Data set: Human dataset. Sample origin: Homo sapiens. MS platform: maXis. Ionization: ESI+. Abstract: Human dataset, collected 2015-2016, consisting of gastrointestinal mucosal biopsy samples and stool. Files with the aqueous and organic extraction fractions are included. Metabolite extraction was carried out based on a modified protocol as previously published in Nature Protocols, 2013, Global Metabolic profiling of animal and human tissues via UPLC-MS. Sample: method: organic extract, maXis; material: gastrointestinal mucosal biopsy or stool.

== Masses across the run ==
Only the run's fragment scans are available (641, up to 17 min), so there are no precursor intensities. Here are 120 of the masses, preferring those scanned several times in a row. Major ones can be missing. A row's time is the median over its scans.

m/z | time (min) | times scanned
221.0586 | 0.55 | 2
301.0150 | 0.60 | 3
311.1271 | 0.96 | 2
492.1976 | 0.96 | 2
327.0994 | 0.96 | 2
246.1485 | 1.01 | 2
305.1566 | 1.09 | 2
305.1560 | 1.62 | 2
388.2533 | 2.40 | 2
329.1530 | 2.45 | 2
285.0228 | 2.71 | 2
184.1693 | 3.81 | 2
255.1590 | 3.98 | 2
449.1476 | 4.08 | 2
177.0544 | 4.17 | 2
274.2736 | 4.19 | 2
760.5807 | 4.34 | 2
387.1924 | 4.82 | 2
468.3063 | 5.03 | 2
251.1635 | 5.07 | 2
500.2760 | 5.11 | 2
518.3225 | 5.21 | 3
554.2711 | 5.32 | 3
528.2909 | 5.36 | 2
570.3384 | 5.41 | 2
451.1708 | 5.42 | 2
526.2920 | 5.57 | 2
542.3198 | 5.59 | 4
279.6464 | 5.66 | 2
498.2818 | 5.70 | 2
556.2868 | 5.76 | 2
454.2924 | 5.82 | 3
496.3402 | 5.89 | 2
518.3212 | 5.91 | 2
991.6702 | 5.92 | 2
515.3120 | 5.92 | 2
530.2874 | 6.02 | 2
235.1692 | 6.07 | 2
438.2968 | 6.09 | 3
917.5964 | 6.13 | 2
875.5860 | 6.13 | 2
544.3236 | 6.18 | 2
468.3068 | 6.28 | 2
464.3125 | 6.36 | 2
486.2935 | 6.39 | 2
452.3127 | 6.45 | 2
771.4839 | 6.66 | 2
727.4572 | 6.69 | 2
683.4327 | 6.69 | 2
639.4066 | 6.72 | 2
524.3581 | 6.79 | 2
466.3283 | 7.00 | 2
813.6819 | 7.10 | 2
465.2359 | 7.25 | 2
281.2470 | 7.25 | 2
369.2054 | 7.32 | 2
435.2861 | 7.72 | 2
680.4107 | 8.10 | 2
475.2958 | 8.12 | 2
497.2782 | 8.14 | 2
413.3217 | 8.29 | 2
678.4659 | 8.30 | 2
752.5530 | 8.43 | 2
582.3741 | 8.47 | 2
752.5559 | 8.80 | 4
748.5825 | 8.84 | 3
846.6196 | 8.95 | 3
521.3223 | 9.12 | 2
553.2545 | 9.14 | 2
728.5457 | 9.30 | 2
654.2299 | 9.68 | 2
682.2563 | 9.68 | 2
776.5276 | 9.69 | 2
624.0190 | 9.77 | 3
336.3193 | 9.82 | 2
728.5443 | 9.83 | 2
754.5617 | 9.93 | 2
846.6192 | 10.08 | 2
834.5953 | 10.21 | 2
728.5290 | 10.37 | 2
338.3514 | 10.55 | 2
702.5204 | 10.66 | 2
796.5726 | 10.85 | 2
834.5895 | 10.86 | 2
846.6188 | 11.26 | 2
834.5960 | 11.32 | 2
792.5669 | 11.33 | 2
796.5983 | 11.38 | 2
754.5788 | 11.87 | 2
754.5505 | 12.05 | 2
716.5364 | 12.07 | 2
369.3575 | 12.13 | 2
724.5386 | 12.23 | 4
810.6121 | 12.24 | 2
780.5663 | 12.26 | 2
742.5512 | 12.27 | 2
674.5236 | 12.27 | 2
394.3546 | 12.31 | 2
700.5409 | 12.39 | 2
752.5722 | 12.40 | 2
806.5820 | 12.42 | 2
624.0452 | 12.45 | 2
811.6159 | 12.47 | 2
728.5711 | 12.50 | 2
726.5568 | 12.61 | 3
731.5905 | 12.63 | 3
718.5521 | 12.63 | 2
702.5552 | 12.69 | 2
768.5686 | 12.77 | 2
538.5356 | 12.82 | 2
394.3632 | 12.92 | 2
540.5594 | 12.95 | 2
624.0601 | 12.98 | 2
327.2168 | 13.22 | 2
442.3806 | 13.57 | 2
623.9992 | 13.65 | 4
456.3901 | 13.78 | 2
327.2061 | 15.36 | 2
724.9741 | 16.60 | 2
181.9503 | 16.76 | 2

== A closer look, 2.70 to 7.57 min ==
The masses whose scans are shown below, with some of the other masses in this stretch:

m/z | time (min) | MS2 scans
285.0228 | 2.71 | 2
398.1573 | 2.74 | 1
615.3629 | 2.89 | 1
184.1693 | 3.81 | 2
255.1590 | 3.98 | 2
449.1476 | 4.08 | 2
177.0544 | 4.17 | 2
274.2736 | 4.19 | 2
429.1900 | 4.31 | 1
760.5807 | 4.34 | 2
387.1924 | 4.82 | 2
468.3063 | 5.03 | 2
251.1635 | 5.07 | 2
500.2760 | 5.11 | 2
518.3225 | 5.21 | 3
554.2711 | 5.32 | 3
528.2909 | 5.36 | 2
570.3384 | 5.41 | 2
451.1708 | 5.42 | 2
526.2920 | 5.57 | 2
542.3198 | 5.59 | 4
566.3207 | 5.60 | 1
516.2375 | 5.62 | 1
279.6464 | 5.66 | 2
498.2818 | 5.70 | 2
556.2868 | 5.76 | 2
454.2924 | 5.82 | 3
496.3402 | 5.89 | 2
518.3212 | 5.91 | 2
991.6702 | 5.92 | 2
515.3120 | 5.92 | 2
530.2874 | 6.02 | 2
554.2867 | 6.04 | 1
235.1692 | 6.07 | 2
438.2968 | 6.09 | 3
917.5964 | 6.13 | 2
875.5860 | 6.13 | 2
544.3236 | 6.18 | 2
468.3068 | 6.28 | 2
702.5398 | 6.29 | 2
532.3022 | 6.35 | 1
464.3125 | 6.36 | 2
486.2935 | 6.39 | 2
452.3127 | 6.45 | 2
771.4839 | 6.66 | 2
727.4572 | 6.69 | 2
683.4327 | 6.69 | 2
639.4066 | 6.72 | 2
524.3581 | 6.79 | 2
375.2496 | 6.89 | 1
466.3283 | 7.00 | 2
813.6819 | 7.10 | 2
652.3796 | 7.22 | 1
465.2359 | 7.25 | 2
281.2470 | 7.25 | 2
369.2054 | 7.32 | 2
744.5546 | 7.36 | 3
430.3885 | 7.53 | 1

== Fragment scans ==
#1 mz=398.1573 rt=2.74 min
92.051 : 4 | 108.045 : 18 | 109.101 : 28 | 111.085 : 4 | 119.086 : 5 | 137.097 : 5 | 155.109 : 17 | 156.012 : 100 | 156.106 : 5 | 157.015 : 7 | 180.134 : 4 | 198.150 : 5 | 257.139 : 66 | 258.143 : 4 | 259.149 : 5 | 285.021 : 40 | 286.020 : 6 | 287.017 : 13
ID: Losses from the precursor: C2H8NO4P to 257.139. Small ions: 119.086 C9H11+, 109.101 C8H13+.

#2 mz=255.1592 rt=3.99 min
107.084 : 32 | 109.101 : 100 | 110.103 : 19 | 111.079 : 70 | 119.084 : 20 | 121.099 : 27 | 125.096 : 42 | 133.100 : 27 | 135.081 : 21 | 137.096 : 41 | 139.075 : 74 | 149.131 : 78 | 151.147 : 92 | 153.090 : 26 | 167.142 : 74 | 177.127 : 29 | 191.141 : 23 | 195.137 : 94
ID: Composition C14H23O4+; not identified further.
Fragment ions: 107.084: C8H11+ | 109.101: C8H13+ | 111.079: C7H11O+ | 119.084: C9H11+ | 125.096: C8H13O+ | 133.100: C10H13+ | 135.081: C9H11O+ | 137.096: C9H13O+ | 139.075: C8H11O2+ | 149.131: C11H17+ | 151.147: C11H19+ | 153.090: C9H13O2+ | 167.142: C11H19O+ (loss of C3H4O3) | 177.127: C12H17O+ (loss of C2H6O3) | 191.141: C13H19O+ (loss of CH2O2 + H2O) | 195.137: C12H19O2+ (loss of C2H4O2)

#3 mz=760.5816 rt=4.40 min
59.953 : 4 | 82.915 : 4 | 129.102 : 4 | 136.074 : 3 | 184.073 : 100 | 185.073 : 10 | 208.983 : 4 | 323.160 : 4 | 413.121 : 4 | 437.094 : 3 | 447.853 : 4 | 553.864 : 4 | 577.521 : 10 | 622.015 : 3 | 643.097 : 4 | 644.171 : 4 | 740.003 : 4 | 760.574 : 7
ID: phosphatidylcholine; PC 34:1; C42H82NO8P; [M+H]+.

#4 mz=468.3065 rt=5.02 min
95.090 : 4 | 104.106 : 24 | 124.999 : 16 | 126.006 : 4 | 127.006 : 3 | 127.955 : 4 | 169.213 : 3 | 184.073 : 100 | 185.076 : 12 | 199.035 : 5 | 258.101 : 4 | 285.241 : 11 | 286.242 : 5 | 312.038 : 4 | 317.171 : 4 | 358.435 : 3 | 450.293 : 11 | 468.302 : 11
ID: [M+H]+ of LPC 14:0, C22H46NO7P (rule-based lipid annotation).
Fragment ions: 104.106: C5H14NO+ | 124.999: C2H6O4P+ | 199.035: C5H12O6P+ | 285.241: C17H33O3+ | 317.171: C12H30O7P+ | 450.293: C22H45NO6P+ (loss of H2O) | 468.302: precursor

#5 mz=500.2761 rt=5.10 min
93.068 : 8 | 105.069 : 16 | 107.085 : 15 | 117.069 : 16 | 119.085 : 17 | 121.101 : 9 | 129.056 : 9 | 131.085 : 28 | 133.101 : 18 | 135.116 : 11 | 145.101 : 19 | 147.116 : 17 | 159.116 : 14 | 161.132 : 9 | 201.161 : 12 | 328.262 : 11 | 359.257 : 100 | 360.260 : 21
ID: LPE 20:5, C25H42NO7P, [M+H]+; lysophosphatidylethanolamine by its class-specific fragments.
Fragment ions: 105.069: C8H9+ | 107.085: C8H11+ | 117.069: C9H9+ | 119.085: C9H11+ | 121.101: C9H13+ | 131.085: C10H11+ | 133.101: C10H13+ | 135.116: C10H15+ | 145.101: C11H13+ | 147.116: C11H15+ | 159.116: C12H15+ | 161.132: C12H17+ | 328.262: C22H34NO+ | 359.257: C23H35O3+

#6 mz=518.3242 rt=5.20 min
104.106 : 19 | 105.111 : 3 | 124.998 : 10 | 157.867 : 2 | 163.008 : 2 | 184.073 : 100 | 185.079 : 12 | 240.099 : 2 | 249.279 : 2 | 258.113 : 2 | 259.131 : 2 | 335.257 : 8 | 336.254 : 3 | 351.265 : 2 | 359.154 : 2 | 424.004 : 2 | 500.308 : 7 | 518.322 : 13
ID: Level 3: LPC 18:3 | C26H48NO7P | [M+H]+.
Fragment ions: 104.106: C5H14NO+ | 124.998: C2H6O4P+ | 335.257: C21H35O3+ | 500.308: C26H47NO6P+ (loss of H2O) | 518.322: precursor

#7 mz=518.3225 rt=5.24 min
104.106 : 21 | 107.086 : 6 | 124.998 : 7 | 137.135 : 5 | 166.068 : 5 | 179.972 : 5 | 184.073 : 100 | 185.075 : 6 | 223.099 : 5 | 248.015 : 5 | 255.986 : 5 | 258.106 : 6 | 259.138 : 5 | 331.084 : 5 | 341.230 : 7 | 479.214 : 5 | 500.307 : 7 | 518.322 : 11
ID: lysophosphatidylcholine; LPC 18:3; C26H48NO7P; [M+H]+.
Fragment ions: 104.106: C5H14NO+ | 107.086: C8H11+ | 518.322: precursor

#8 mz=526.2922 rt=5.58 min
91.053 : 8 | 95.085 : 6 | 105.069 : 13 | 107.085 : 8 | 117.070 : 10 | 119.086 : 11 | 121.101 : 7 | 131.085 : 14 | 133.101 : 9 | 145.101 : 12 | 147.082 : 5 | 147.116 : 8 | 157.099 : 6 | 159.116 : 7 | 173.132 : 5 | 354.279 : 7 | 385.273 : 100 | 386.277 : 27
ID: LPE 22:6, C27H44NO7P, [M+H]+; lysophosphatidylethanolamine by its class-specific fragments.
Fragment ions: 91.053: C7H7+ | 95.085: C7H11+ | 105.069: C8H9+ | 107.085: C8H11+ | 117.070: C9H9+ | 119.086: C9H11+ | 121.101: C9H13+ | 131.085: C10H11+ | 133.101: C10H13+ | 145.101: C11H13+ | 147.116: C11H15+ | 159.116: C12H15+ | 173.132: C13H17+ | 385.273: C25H37O3+

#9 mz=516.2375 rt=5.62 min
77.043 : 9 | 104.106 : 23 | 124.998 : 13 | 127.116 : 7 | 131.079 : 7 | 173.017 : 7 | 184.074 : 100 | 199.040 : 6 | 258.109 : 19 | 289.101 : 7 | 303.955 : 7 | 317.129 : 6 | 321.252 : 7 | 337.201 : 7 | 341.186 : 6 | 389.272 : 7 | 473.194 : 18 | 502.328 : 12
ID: Small ions: 104.106 C5H14NO+. Possible markers: 104.106 (choline).

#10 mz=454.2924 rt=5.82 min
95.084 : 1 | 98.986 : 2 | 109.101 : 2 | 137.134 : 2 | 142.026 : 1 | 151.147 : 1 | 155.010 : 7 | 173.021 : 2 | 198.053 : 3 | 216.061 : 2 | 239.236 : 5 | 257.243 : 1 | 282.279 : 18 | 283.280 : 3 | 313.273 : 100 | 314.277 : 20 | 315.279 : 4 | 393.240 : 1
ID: lysophosphatidylethanolamine; LPE 16:0; C21H44NO7P; [M+H]+. Branching and the place of the chain on the backbone are not determined.
Fragment ions: 155.010: C3H8O5P+ | 239.236: C16H31O+ | 282.279: C18H36NO+ | 313.273: C19H37O3+

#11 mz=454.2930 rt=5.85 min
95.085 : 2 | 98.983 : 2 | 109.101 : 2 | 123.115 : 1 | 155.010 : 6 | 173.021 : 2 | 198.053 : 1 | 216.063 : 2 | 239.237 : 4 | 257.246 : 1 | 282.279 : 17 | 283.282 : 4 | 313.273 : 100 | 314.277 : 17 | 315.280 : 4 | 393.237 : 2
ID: LPE 16:0, C21H44NO7P, [M+H]+; lysophosphatidylethanolamine by its class-specific fragments.
Fragment ions: 155.010: C3H8O5P+ | 239.237: C16H31O+ | 282.279: C18H36NO+ | 313.273: C19H37O3+

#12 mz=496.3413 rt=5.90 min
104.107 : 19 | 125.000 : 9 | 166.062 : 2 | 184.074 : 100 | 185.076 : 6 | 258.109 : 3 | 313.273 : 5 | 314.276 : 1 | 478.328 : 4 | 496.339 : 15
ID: lysophosphatidylcholine; LPC 16:0; C24H50NO7P; [M+H]+.
Fragment ions: 104.107: C5H14NO+ | 125.000: C2H6O4P+ | 313.273: C19H37O3+ | 496.339: precursor

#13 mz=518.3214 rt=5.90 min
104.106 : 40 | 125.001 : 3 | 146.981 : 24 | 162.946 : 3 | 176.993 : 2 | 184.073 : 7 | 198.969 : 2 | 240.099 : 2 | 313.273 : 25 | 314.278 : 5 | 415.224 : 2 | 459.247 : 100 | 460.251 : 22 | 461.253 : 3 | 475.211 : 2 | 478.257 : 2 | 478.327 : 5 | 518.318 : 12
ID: Elutes with scan 12, and together they fit one molecule, C24H50NO7P, as [M+H]+ there and [M+Na]+ here. [M+Na]+ of LPC 16:0, C24H50NO7P.
Fragment ions: 104.106: C5H14NO+ | 146.981: C2H5NaO4P+ | 313.273: C19H37O3+ | 459.247: C21H41NaO7P+ (loss of C3H9N) | 518.318: precursor

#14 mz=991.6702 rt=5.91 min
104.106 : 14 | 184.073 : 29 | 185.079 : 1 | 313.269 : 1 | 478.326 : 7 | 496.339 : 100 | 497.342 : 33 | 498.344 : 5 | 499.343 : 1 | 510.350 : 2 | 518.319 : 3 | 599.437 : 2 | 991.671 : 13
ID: Elutes with scan 12, and together they fit one molecule, C24H50NO7P, as [M+H]+ there and [2M+H]+ here. That would make the ion C48H101N2O14P2+.
Fragment ions: 104.106: C5H14NO+ | 991.671: precursor

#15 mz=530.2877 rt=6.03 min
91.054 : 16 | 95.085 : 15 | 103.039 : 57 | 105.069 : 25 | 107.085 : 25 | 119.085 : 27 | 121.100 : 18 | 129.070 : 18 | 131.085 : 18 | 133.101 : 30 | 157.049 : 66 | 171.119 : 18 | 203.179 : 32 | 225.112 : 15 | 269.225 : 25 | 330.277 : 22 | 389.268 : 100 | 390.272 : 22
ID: Composition C26H45NO8P+; not identified further. Class: Glycerophospholipids.
Fragment ions: 91.054: C7H7+ | 95.085: C7H11+ | 103.039: C4H7O3+ | 105.069: C8H9+ | 107.085: C8H11+ | 119.085: C9H11+ | 121.100: C9H13+ | 129.070: C10H9+ | 131.085: C10H11+ | 133.101: C10H13+ | 157.049: C7H9O4+ | 203.179: C15H23+ | 225.112: C12H17O4+ | 269.225: C20H29+ | 330.277: C22H36NO+ | 389.268: C24H37O4+

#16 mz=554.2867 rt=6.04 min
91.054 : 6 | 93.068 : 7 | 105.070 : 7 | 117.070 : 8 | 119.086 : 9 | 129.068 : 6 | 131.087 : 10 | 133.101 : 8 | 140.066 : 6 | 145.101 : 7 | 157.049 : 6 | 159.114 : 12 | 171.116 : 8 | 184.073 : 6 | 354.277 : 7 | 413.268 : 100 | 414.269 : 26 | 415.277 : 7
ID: C28H45NO8P+ fits the precursor's mass; [M+H]+ of C28H44NO8P. Structure not assigned.
Fragment ions: 91.054: C7H7+ | 105.070: C8H9+ | 117.070: C9H9+ | 119.086: C9H11+ | 129.068: C10H9+ | 133.101: C10H13+ | 145.101: C11H13+ | 157.049: C7H9O4+ | 171.116: C13H15+ | 413.268: C26H37O4+

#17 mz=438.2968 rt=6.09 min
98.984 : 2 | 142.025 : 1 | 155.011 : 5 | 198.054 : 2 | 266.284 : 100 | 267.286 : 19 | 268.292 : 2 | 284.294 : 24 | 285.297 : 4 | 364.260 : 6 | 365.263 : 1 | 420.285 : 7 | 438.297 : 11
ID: LPE O-16:1, C21H44NO6P, [M+H]+ (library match).
Fragment ions: 98.984: H4O4P+ | 142.025: C2H9NO4P+ | 155.011: C3H8O5P+ | 266.284: C18H36N+ | 284.294: C18H38NO+ | 364.260: C18H39NO4P+ (loss of C3H6O2) | 420.285: C21H43NO5P+ (loss of H2O) | 438.297: precursor

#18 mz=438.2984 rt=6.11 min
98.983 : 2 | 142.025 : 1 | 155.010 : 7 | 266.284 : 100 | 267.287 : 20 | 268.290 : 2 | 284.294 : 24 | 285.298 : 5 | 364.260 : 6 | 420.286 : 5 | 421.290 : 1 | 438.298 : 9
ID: C21H44NO6P, seen as [M+H]+: LPE O-16:1. (ether lysophosphatidylethanolamine).
Fragment ions: 98.983: H4O4P+ | 142.025: C2H9NO4P+ | 155.010: C3H8O5P+ | 266.284: C18H36N+ | 284.294: C18H38NO+ | 364.260: C18H39NO4P+ (loss of C3H6O2) | 420.286: C21H43NO5P+ (loss of H2O) | 438.298: precursor

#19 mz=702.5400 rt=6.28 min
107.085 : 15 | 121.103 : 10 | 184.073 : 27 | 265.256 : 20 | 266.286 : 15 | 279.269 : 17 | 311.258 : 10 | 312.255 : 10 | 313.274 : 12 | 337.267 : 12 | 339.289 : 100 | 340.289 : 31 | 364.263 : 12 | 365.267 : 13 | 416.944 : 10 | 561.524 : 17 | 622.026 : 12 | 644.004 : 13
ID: Composition C39H77NO7P+; not identified further. Class: Glycerophospholipids.
Fragment ions: 107.085: C8H11+ | 266.286: C18H36N+ | 279.269: C19H35O+ | 311.258: C19H35O3+ | 313.274: C19H37O3+ | 339.289: C21H39O3+ | 365.267: C22H37O4+ | 561.524: C37H69O3+

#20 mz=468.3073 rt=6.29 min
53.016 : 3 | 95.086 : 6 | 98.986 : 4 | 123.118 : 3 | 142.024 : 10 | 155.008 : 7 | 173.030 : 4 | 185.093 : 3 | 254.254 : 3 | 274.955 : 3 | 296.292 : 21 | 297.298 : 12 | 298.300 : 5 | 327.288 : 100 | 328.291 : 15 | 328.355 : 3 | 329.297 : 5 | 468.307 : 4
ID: lysophosphatidylethanolamine; LPE 17:0; C22H46NO7P; [M+H]+.
Fragment ions: 95.086: C7H11+ | 296.292: C19H38NO+ | 327.288: C20H39O3+ | 468.307: precursor

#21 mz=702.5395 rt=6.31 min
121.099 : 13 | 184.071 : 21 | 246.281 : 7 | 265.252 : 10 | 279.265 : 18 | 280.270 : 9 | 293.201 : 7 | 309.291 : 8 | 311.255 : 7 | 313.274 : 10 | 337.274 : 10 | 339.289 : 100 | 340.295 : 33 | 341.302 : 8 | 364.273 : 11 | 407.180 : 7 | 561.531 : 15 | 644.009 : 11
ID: Tentative composition C39H77NO7P+. Class: Glycerophospholipids.
Fragment ions: 265.252: C18H33O+ | 311.255: C19H35O3+ | 313.274: C19H37O3+ | 337.274: C21H37O3+ | 339.289: C21H39O3+ | 341.302: C21H41O3+ | 561.531: C34H74O3P+

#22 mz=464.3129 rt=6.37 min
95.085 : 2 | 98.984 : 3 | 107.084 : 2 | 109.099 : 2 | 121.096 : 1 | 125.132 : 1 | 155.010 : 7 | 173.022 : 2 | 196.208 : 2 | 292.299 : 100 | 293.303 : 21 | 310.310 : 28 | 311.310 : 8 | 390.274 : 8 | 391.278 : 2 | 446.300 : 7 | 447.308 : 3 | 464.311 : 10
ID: C23H46NO6P, seen as [M+H]+: LPE O-18:2.
Fragment ions: 155.010: C3H8O5P+ | 292.299: C20H38N+ | 310.310: C20H40NO+ | 390.274: C20H41NO4P+ (loss of C3H6O2) | 446.300: C23H45NO5P+ (loss of H2O) | 464.311: precursor

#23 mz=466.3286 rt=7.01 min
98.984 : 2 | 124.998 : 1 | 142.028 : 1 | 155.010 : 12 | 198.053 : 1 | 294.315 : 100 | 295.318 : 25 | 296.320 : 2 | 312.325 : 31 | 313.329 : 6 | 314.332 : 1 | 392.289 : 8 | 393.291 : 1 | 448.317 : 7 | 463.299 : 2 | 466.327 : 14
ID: Likely formula C23H48NO6P ([M+H]+, ion C23H49NO6P+). Class: Glycerophospholipids.
Fragment ions: 155.010: C3H8O5P+ | 294.315: C20H40N+ | 312.325: C20H42NO+ | 392.289: C20H43NO4P+ (loss of C3H6O2) | 448.317: C23H47NO5P+ (loss of H2O) | 466.327: precursor
Candidates for C23H48NO6P [M+H]+, with the chance of each: CCCCCCCCC=CCCCCCCCCNCCOP(=O)(O)OCC(O)CO (in silico) (0.09) | other (0.91)

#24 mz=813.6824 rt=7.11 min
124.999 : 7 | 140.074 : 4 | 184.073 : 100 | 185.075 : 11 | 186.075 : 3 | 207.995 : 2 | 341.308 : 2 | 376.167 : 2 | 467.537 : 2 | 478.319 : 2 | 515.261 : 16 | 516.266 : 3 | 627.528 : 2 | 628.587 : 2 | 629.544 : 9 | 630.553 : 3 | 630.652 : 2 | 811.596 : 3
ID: Fragments are those of a sphingomyelin. Mass fits SM 42:2;O2, C47H93N2O6P, as [M+H]+.
Fragment ions: 124.999: C2H6O4P+

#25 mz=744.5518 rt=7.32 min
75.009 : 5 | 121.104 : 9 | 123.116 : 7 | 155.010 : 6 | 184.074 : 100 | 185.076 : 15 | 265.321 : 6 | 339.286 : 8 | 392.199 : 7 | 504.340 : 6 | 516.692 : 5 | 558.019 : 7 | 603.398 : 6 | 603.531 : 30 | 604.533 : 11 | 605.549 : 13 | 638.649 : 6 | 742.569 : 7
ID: Composition C41H79NO8P+; not identified further. Class: Glycerophospholipids.
Fragment ions: 123.116: C9H15+ | 155.010: C3H8O5P+ | 339.286: C21H39O3+ | 504.340: C26H51NO6P+ | 603.398: C32H60O8P+ | 603.531: C39H71O4+ | 605.549: C39H73O4+

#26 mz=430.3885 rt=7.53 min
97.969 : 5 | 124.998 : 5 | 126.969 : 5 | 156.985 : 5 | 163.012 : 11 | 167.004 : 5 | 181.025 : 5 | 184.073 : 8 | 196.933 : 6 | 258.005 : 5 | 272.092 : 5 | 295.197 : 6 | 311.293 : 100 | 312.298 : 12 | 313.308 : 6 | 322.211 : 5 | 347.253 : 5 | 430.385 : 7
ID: Tentative composition C25H52NO4+.
Fragment ions: 311.293: C20H39O2+ | 313.308: C20H41O2+ | 430.385: precursor

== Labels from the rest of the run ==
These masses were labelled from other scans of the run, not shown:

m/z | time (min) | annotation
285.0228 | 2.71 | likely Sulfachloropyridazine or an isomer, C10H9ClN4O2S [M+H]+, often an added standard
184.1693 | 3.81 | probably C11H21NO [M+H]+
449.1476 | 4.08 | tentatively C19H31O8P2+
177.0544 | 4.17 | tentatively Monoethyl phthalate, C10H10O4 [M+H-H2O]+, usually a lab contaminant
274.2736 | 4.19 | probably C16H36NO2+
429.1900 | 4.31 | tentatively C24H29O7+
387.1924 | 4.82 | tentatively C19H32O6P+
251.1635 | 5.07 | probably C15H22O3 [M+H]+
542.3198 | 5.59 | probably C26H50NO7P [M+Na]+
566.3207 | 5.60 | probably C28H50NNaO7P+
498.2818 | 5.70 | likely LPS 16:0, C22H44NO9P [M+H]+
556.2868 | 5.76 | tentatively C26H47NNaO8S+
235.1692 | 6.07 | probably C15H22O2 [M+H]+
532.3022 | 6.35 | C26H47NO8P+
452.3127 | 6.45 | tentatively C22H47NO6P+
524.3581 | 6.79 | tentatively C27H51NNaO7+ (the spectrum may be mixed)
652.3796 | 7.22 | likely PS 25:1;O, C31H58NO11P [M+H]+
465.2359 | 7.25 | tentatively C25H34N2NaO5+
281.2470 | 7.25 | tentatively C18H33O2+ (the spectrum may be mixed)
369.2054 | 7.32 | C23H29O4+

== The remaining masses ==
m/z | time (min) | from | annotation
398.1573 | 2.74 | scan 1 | unlabelled
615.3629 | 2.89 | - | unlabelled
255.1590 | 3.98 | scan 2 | C14H23O4+
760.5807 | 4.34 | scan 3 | PC 34:1, C42H82NO8P [M+H]+
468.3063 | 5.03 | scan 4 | LPC 14:0, C22H46NO7P [M+H]+
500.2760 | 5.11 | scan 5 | LPE 20:5, C25H42NO7P [M+H]+
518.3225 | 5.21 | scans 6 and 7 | LPC 18:3, C26H48NO7P [M+H]+
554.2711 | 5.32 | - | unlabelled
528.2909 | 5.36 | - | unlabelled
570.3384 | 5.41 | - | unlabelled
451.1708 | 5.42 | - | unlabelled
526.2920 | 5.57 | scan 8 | LPE 22:6, C27H44NO7P [M+H]+
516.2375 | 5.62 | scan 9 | unlabelled
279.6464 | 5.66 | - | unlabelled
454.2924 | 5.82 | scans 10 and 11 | LPE 16:0, C21H44NO7P [M+H]+
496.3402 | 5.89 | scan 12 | LPC 16:0, C24H50NO7P [M+H]+
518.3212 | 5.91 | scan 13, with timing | probably [M+Na]+ of the molecule that gives 496.3402 (LPC 16:0)
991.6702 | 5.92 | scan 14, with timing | probably [2M+H]+ of the molecule that gives 496.3402 (LPC 16:0)
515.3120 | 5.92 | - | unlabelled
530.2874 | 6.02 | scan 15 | C26H45NO8P+
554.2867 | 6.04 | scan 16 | probably C28H44NO8P [M+H]+
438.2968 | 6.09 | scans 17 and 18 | putatively LPE O-16:1, C21H44NO6P [M+H]+
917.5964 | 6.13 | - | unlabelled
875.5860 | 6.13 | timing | probably [2M+H]+ of the molecule that gives 438.2968 (putatively LPE O-16:1)
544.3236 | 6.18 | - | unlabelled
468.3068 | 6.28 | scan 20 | LPE 17:0, C22H46NO7P [M+H]+
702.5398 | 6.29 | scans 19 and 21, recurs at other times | C39H77NO7P+ (perhaps background, or a peak's tail)
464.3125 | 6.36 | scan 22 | putatively LPE O-18:2, C23H46NO6P [M+H]+
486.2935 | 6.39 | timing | probably [M+Na]+ of the molecule that gives 464.3125 (putatively LPE O-18:2)
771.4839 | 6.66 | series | likely a PEG-type polymer or detergent, one of a series with steps of C2H4O
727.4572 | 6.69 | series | likely a PEG-type polymer or detergent, one of a series with steps of C2H4O
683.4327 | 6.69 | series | likely a PEG-type polymer or detergent, one of a series with steps of C2H4O
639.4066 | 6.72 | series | likely a PEG-type polymer or detergent, one of a series with steps of C2H4O
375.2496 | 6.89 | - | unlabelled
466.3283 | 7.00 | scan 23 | probably C23H48NO6P [M+H]+
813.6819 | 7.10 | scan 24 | SM 42:2;O2, C47H93N2O6P [M+H]+
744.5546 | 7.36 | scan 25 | C41H79NO8P+
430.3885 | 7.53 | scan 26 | tentatively C25H52NO4+

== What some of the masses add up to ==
- At 5.89 min, 3 masses probably come from one molecule, LPC 16:0 (C24H50NO7P): 496.3402 [M+H]+, 518.3212 [M+Na]+ and 991.6702 [2M+H]+.
- At 6.09 min, 2 masses probably come from one molecule, putatively LPE O-16:1 (C21H44NO6P): 438.2968 [M+H]+ and 875.5860 [2M+H]+.
- At 6.36 min, 2 masses probably come from one molecule, putatively LPE O-18:2 (C23H46NO6P): 464.3125 [M+H]+ and 486.2935 [M+Na]+.